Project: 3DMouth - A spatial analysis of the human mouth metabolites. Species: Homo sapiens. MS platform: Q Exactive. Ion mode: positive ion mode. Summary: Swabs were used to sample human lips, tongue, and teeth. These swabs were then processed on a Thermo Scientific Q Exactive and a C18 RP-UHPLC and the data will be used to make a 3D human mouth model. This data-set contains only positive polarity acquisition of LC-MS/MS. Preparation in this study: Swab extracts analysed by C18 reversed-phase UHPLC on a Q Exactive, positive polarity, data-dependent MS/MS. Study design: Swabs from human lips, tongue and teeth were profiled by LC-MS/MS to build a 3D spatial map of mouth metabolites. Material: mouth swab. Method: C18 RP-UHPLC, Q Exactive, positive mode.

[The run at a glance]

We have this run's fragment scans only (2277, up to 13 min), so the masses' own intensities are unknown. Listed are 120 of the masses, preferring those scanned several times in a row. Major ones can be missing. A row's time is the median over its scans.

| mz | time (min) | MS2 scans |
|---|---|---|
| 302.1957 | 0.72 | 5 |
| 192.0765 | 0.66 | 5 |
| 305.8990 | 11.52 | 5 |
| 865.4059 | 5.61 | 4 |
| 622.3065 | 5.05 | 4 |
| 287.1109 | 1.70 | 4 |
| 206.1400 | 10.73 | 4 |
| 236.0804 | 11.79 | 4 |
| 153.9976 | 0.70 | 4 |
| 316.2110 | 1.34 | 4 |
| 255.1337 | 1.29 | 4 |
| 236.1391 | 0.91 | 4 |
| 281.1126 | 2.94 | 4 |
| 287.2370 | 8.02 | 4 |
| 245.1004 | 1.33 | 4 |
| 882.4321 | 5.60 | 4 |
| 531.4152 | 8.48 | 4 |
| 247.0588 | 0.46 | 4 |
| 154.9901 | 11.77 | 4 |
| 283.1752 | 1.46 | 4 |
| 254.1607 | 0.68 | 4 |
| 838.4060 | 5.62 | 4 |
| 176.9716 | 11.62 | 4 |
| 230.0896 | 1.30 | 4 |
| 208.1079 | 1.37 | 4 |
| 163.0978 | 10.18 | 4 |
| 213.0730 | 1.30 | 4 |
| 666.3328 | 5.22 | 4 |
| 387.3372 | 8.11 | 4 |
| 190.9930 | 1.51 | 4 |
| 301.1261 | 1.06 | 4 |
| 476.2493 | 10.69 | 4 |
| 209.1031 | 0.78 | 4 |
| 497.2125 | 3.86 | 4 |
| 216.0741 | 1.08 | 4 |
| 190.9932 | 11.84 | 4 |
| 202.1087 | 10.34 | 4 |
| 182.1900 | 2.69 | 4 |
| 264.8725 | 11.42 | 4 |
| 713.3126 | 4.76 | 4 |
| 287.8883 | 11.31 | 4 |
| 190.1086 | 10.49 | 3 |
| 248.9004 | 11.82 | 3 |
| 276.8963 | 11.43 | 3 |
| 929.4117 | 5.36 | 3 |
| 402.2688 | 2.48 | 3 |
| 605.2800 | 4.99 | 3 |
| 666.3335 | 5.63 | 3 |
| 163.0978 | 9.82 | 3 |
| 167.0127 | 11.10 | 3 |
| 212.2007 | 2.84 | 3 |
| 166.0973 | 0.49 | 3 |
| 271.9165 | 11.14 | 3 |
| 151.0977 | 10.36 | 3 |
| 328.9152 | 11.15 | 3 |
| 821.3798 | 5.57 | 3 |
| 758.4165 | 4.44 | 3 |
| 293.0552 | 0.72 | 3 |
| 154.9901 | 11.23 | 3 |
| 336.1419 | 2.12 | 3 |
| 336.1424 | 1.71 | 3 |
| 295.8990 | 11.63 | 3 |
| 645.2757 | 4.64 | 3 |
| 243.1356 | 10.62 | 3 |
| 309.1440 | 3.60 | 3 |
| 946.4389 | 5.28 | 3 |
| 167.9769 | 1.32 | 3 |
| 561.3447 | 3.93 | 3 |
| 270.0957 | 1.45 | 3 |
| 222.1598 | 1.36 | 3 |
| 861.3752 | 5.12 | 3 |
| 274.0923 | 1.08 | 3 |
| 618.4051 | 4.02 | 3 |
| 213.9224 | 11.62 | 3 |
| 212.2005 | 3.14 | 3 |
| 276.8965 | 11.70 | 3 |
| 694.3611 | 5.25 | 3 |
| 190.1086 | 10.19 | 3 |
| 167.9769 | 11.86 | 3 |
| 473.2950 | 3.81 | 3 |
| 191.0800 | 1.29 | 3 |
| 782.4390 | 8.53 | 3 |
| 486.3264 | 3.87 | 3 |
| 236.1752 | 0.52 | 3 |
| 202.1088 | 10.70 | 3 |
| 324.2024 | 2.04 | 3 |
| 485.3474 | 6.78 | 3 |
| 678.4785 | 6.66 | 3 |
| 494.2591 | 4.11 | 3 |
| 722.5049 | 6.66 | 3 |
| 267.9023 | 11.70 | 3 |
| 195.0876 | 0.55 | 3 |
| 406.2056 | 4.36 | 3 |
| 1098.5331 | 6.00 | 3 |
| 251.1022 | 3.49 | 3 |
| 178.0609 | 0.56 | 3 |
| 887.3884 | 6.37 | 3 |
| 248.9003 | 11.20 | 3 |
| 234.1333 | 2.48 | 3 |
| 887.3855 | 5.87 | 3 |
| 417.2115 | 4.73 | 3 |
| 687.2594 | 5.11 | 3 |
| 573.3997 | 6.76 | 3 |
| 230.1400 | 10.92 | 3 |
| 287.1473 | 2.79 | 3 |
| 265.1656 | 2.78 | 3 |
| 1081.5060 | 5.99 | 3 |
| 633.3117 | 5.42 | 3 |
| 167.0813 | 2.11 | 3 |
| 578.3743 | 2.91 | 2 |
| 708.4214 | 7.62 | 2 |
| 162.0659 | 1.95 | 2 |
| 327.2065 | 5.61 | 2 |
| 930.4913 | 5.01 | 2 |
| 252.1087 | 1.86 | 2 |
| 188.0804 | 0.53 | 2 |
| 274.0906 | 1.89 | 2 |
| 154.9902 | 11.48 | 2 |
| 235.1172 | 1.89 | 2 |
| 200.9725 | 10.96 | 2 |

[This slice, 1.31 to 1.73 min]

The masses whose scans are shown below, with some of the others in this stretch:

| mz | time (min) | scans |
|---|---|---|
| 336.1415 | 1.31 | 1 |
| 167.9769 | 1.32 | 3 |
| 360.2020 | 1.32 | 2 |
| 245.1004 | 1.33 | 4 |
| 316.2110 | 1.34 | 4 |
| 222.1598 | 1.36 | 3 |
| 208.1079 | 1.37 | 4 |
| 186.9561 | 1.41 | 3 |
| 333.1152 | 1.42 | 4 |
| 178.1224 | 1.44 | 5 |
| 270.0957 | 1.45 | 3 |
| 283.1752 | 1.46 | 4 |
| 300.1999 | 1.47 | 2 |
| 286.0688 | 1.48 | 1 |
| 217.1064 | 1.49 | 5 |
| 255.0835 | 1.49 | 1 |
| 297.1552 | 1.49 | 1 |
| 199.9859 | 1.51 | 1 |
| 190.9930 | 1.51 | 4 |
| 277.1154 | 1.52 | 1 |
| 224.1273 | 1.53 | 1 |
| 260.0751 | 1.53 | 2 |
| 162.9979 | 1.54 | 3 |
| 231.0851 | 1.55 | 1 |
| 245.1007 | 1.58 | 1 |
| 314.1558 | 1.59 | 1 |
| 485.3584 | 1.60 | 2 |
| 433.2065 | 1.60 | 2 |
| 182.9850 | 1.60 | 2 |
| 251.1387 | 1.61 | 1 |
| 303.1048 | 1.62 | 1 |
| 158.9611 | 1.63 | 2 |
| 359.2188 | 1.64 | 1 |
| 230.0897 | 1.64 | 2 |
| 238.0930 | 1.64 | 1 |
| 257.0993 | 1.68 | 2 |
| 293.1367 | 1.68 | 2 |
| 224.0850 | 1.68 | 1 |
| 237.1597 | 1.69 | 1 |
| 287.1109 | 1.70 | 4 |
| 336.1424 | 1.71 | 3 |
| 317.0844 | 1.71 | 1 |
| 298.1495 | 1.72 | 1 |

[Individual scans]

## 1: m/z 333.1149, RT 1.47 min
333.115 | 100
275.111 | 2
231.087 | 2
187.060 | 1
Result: Ion formula probably C12H22NaO9+.

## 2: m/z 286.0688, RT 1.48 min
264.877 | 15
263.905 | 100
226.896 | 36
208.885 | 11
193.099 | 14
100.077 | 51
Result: Likely inorganic or metal-containing ion. This scan alone may not settle the call.

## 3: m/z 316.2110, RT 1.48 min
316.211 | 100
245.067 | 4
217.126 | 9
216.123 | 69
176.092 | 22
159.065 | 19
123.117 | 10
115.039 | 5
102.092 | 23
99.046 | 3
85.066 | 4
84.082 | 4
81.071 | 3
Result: [M+H]+ of C16H29NO5; best candidate, uncertain: COC(=O)CCC(=O)OCCN1C(C)(C)CC(O)CC1(C)C.
Chance of each structure for C16H29NO5 [M+H]+: COC(=O)CCC(=O)OCCN1C(C)(C)CC(O)CC1(C)C 0.65; C=C(CC(=O)OC)OOCCN1C(C)(C)CC(O)CC1(C)C 0.06; COC(=O)CCC(=O)OCCN1C(C)(C)CCC(O)C1(C)C 0.03; none of these 0.26
Peak formulas, by exact mass: m/z 81.071 C6H9+; m/z 84.082 C5H10N+; m/z 85.066 C5H9O+; m/z 99.046 C5H7O2+; m/z 102.092 C5H12NO+; m/z 115.039 C5H7O3+; m/z 123.117 C9H15+; m/z 159.065 C7H11O4+; m/z 176.092 C7H14NO4+; m/z 216.123 C10H18NO4+; m/z 316.211 C16H30NO5+ precursor

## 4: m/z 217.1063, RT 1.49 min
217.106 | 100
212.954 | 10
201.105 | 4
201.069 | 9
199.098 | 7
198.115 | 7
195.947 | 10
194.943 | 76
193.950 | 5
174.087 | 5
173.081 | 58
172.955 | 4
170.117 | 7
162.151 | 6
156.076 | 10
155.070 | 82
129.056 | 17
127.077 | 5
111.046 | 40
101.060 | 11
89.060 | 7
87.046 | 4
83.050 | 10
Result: [M+H]+ of C10H16O5; best candidate, uncertain: Lactone G (AA-DEG), O=C1CCCCC(=O)OCCOCCO1. This scan alone may not settle the call.
Chance of each structure for C10H16O5 [M+H]+: Lactone G (AA-DEG), O=C1CCCCC(=O)OCCOCCO1 0.58; none of these 0.42
Peak formulas, by exact mass: m/z 83.050 C5H7O+; m/z 87.046 C4H7O2+; m/z 89.060 C4H9O2+; m/z 101.060 C5H9O2+; m/z 111.046 C6H7O2+; m/z 127.077 C7H11O2+ (loss of C3H6O3); m/z 129.056 C6H9O3+ (loss of C4H8O2); m/z 173.081 C8H13O4+ (loss of C2H4O); m/z 199.098 C10H15O4+ (loss of H2O); m/z 217.106 C10H17O5+ precursor

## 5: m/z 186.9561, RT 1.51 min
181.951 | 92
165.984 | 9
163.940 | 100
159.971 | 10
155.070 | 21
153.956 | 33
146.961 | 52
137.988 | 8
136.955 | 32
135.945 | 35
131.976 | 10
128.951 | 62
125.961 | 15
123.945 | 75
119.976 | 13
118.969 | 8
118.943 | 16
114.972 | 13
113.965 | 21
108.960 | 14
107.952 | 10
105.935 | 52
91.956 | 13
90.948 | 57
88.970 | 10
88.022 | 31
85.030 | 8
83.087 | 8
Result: Likely inorganic or metal-containing ion.

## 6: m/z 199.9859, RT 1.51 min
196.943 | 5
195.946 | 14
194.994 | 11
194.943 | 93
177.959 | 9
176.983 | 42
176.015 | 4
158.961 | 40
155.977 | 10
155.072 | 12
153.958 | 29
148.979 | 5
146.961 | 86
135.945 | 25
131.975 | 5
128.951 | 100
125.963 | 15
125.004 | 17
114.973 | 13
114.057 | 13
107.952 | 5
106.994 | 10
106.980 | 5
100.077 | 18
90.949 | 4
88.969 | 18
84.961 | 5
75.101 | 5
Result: Likely inorganic or metal-containing ion.

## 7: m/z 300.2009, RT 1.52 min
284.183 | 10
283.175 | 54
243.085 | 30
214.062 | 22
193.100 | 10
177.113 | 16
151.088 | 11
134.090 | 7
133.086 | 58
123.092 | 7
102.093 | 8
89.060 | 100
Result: [M+NH4]+ of C12H26O7, probably Hexaethylene glycol, OCCOCCOCCOCCOCCOCCO. This scan alone may not settle the call.
Chance of each structure for C12H26O7 [M+NH4]+: Hexaethylene glycol, OCCOCCOCCOCCOCCOCCO 0.73; none of these 0.27
Peak formulas, by exact mass: m/z 89.060 C4H9O2+ (piece *CCOCCO); m/z 283.175 C12H27O7+ (loss of NH3)

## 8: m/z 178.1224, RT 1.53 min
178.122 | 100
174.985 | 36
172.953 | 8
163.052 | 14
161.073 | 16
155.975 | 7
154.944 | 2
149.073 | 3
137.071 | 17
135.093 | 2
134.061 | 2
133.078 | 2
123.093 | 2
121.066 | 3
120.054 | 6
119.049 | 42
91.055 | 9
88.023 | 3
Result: Composition C11H16NO+; not identified further. This scan alone may not settle the call.

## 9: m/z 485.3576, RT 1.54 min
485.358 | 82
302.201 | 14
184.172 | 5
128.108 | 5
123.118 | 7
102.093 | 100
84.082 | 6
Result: [M+H]+ of C26H48N2O6, probably CC1(C)CC(OC(=O)CCC(=O)OC2CC(C)(C)N(CCO)C(C)(C)C2)CC(C)(C)N1CCO. Likely class: Piperidines.
Chance of each structure for C26H48N2O6 [M+H]+: CC1(C)CC(OC(=O)CCC(=O)OC2CC(C)(C)N(CCO)C(C)(C)C2)CC(C)(C)N1CCO 0.72; CCON1C(C)(C)CC(OC(=O)CCC(=O)OC2CC(C)(C)N(OCC)C(C)(C)C2)CC1(C)C 0.04; none of these 0.24
Peak formulas, by exact mass: m/z 84.082 C5H10N+ tetrahydropyridinium (piperidine type); m/z 102.093 C5H12NO+; m/z 123.118 C9H15+; m/z 128.108 C7H14NO+; m/z 184.172 C11H22NO+ (piece *C1CC(C)(C)N(CCO)C(C)(C)C1); m/z 485.358 C26H49N2O6+ precursor

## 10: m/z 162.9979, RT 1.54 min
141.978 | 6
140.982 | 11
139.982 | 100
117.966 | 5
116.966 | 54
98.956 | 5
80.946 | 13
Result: Likely inorganic or metal-containing ion.

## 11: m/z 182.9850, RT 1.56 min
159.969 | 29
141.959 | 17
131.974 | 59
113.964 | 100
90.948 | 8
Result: Likely inorganic or metal-containing ion.

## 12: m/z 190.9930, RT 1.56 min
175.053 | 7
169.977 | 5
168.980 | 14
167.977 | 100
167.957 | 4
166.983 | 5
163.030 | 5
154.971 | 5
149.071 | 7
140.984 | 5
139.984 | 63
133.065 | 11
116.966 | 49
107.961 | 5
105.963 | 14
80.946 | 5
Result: Likely inorganic or metal-containing ion.

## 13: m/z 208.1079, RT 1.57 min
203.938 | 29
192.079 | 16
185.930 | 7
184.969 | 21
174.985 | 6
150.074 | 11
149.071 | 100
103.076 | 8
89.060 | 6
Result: Likely formula C10H13N3O2 ([M+H]+, ion C10H14N3O2+).
Peak formulas, by exact mass: m/z 103.076 C5H11O2+; m/z 149.071 C8H9N2O+ (loss of C2H5NO)

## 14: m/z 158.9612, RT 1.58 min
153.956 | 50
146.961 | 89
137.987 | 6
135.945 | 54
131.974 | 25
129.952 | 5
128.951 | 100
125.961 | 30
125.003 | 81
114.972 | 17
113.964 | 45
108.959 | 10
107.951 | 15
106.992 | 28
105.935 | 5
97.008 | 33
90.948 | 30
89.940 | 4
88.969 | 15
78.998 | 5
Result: Likely inorganic or metal-containing ion.

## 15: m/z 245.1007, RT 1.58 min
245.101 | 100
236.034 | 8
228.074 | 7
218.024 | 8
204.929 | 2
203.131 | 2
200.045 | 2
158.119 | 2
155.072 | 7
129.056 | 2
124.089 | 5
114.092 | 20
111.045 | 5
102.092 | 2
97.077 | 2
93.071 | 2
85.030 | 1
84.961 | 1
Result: Ion formula probably C10H14N4NaO2+. This scan alone may not settle the call.
Peak formulas, by exact mass: m/z 85.030 C4H5O2+; m/z 93.071 C7H9+; m/z 97.077 C5H9N2+; m/z 102.092 C5H12NO+; m/z 111.045 C6H7O2+; m/z 114.092 C6H12NO+; m/z 200.045 C8H7N3NaO2+ (loss of C2H7N); m/z 228.074 C10H11N3NaO2+ (loss of NH3); m/z 245.101 C10H14N4NaO2+ precursor

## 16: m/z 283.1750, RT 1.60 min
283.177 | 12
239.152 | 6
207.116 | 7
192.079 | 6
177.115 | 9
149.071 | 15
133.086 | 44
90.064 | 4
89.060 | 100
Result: Comes out with scan 7, and together they fit one molecule, C12H26O7, as [M+NH4]+ there and [M+H]+ here. C12H26O7, seen as [M+H]+. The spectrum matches Hexaethylene glycol, OCCOCCOCCOCCOCCOCCO (MSI level 2).
Peak formulas, by exact mass: m/z 89.060 C4H9O2+ (piece *CCOCCO); m/z 239.152 C10H23O6+ (loss of C2H4O); m/z 283.177 C12H27O7+ precursor

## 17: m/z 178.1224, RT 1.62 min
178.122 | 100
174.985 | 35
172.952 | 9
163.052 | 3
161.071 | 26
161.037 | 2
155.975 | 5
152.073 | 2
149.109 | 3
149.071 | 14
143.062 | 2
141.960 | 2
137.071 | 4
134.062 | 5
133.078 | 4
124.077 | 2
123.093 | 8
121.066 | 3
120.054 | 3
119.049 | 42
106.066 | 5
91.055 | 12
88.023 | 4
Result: Composition C11H16NO+; not identified further.

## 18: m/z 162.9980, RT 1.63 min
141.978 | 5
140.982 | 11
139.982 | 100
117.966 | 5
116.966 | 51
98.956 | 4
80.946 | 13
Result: Likely inorganic or metal-containing ion.

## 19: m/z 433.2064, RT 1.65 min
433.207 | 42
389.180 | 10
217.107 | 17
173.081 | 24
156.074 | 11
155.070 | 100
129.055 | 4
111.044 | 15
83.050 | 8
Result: [M+H]+ of C20H32O10; best candidate, uncertain: 1,4,7,14,17,20-hexaoxacyclohexacosane-8,13,21,26-tetrone, O=C1CCCCC(=O)OCCOCCOC(=O)CCCCC(=O)OCCOCCO1.
Chance of each structure for C20H32O10 [M+H]+: 1,4,7,14,17,20-hexaoxacyclohexacosane-8,13,21,26-tetrone, O=C1CCCCC(=O)OCCOCCOC(=O)CCCCC(=O)OCCOCCO1 0.67; none of these 0.33
Peak formulas, by exact mass: m/z 83.050 C5H7O+; m/z 111.044 C6H7O2+; m/z 129.055 C6H9O3+; m/z 173.081 C8H13O4+; m/z 217.107 C10H17O5+; m/z 389.180 C18H29O9+ (loss of C2H4O); m/z 433.207 C20H33O10+ precursor

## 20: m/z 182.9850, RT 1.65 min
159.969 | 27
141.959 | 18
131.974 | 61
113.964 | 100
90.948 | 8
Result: Likely inorganic or metal-containing ion.

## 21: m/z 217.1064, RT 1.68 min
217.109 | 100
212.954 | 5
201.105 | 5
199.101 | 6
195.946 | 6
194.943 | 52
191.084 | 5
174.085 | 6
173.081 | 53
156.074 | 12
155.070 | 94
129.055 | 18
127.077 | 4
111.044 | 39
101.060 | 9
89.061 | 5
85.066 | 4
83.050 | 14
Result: [M+H]+ of C10H16O5; best candidate, uncertain: Lactone G (AA-DEG), O=C1CCCCC(=O)OCCOCCO1. This scan alone may not settle the call.
Chance of each structure for C10H16O5 [M+H]+: Lactone G (AA-DEG), O=C1CCCCC(=O)OCCOCCO1 0.54; none of these 0.46
Peak formulas, by exact mass: m/z 83.050 C5H7O+; m/z 85.066 C5H9O+; m/z 89.061 C4H9O2+; m/z 101.060 C5H9O2+; m/z 111.044 C6H7O2+; m/z 127.077 C7H11O2+ (loss of C3H6O3); m/z 129.055 C6H9O3+ (loss of C4H8O2); m/z 173.081 C8H13O4+ (loss of C2H4O); m/z 217.109 C10H17O5+ precursor

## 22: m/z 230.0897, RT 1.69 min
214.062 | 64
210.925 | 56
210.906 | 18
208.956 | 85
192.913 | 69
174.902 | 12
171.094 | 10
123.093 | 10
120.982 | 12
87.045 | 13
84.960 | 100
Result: Small ions: 123.093 C7H11N2+, 87.045 C4H7O2+. No formula scored well. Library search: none.

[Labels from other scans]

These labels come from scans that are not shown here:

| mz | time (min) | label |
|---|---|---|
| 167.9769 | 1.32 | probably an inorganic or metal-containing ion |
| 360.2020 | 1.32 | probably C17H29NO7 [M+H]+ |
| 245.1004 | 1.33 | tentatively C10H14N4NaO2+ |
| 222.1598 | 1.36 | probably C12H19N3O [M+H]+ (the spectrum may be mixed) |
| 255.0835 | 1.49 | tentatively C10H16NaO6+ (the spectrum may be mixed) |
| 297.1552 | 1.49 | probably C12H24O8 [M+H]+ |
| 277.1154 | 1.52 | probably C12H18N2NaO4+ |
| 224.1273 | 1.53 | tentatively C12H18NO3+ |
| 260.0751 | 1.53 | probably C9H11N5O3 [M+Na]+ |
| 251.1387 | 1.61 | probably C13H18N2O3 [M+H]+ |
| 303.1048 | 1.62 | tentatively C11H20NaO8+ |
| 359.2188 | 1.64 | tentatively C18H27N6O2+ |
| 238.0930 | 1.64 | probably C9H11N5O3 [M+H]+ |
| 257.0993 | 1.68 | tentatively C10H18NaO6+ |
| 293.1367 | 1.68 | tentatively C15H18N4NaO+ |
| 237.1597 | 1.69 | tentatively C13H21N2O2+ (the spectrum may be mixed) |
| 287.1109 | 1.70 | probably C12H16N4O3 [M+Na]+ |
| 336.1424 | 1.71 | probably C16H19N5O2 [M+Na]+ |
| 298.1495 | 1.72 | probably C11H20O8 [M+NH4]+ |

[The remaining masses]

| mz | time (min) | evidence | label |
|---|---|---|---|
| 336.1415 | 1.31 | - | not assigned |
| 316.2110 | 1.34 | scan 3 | tentatively COC(=O)CCC(=O)OCCN1C(C)(C)CC(O)CC1(C)C, C16H29NO5 [M+H]+, usually a lab contaminant |
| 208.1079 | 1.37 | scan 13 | probably C10H13N3O2 [M+H]+ |
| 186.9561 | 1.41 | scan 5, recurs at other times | probably an inorganic or metal-containing ion (perhaps background, or a peak's tail) |
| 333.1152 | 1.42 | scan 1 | tentatively C12H22NaO9+ |
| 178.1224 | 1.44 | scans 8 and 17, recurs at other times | probably C11H16NO+ (perhaps background, or a peak's tail) |
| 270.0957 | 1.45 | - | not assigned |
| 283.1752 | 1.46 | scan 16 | putatively Hexaethylene glycol, C12H26O7 [M+H]+, usually a lab contaminant |
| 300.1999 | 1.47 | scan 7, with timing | probably [M+NH4]+ of the molecule that gives 283.1752 (putatively Hexaethylene glycol), usually a lab contaminant |
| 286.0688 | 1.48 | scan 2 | probably an inorganic or metal-containing ion |
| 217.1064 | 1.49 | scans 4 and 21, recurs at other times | tentatively Lactone G (AA-DEG), C10H16O5 [M+H]+, usually a lab contaminant (perhaps background, or a peak's tail) |
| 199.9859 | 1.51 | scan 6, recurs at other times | probably an inorganic or metal-containing ion (perhaps background, or a peak's tail) |
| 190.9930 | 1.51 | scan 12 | probably an inorganic or metal-containing ion |
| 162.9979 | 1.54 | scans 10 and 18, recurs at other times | probably an inorganic or metal-containing ion (perhaps background, or a peak's tail) |
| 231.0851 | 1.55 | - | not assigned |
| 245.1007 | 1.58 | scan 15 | tentatively C10H14N4NaO2+ |
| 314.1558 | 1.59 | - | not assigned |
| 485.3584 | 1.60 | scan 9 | likely CC1(C)CC(OC(=O)CCC(=O)OC2CC(C)(C)N(CCO)C(C)(C)C2)CC(C)(C)N1CCO, C26H48N2O6 [M+H]+, usually a lab contaminant |
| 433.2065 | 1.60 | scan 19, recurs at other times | tentatively 1,4,7,14,17,20-hexaoxacyclohexacosane-8,13,21,26-tetrone, C20H32O10 [M+H]+, usually a lab contaminant (perhaps background, or a peak's tail) |
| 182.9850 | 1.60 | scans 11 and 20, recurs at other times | probably an inorganic or metal-containing ion (perhaps background, or a peak's tail) |
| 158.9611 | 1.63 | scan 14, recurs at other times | probably an inorganic or metal-containing ion (perhaps background, or a peak's tail) |
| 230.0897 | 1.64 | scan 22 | not assigned |
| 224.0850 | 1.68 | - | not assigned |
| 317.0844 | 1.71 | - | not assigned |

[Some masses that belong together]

- At 1.46 min, 2 masses probably come from one molecule, putatively Hexaethylene glycol (C12H26O7), usually a lab contaminant: 283.1752 [M+H]+ and 300.1999 [M+NH4]+.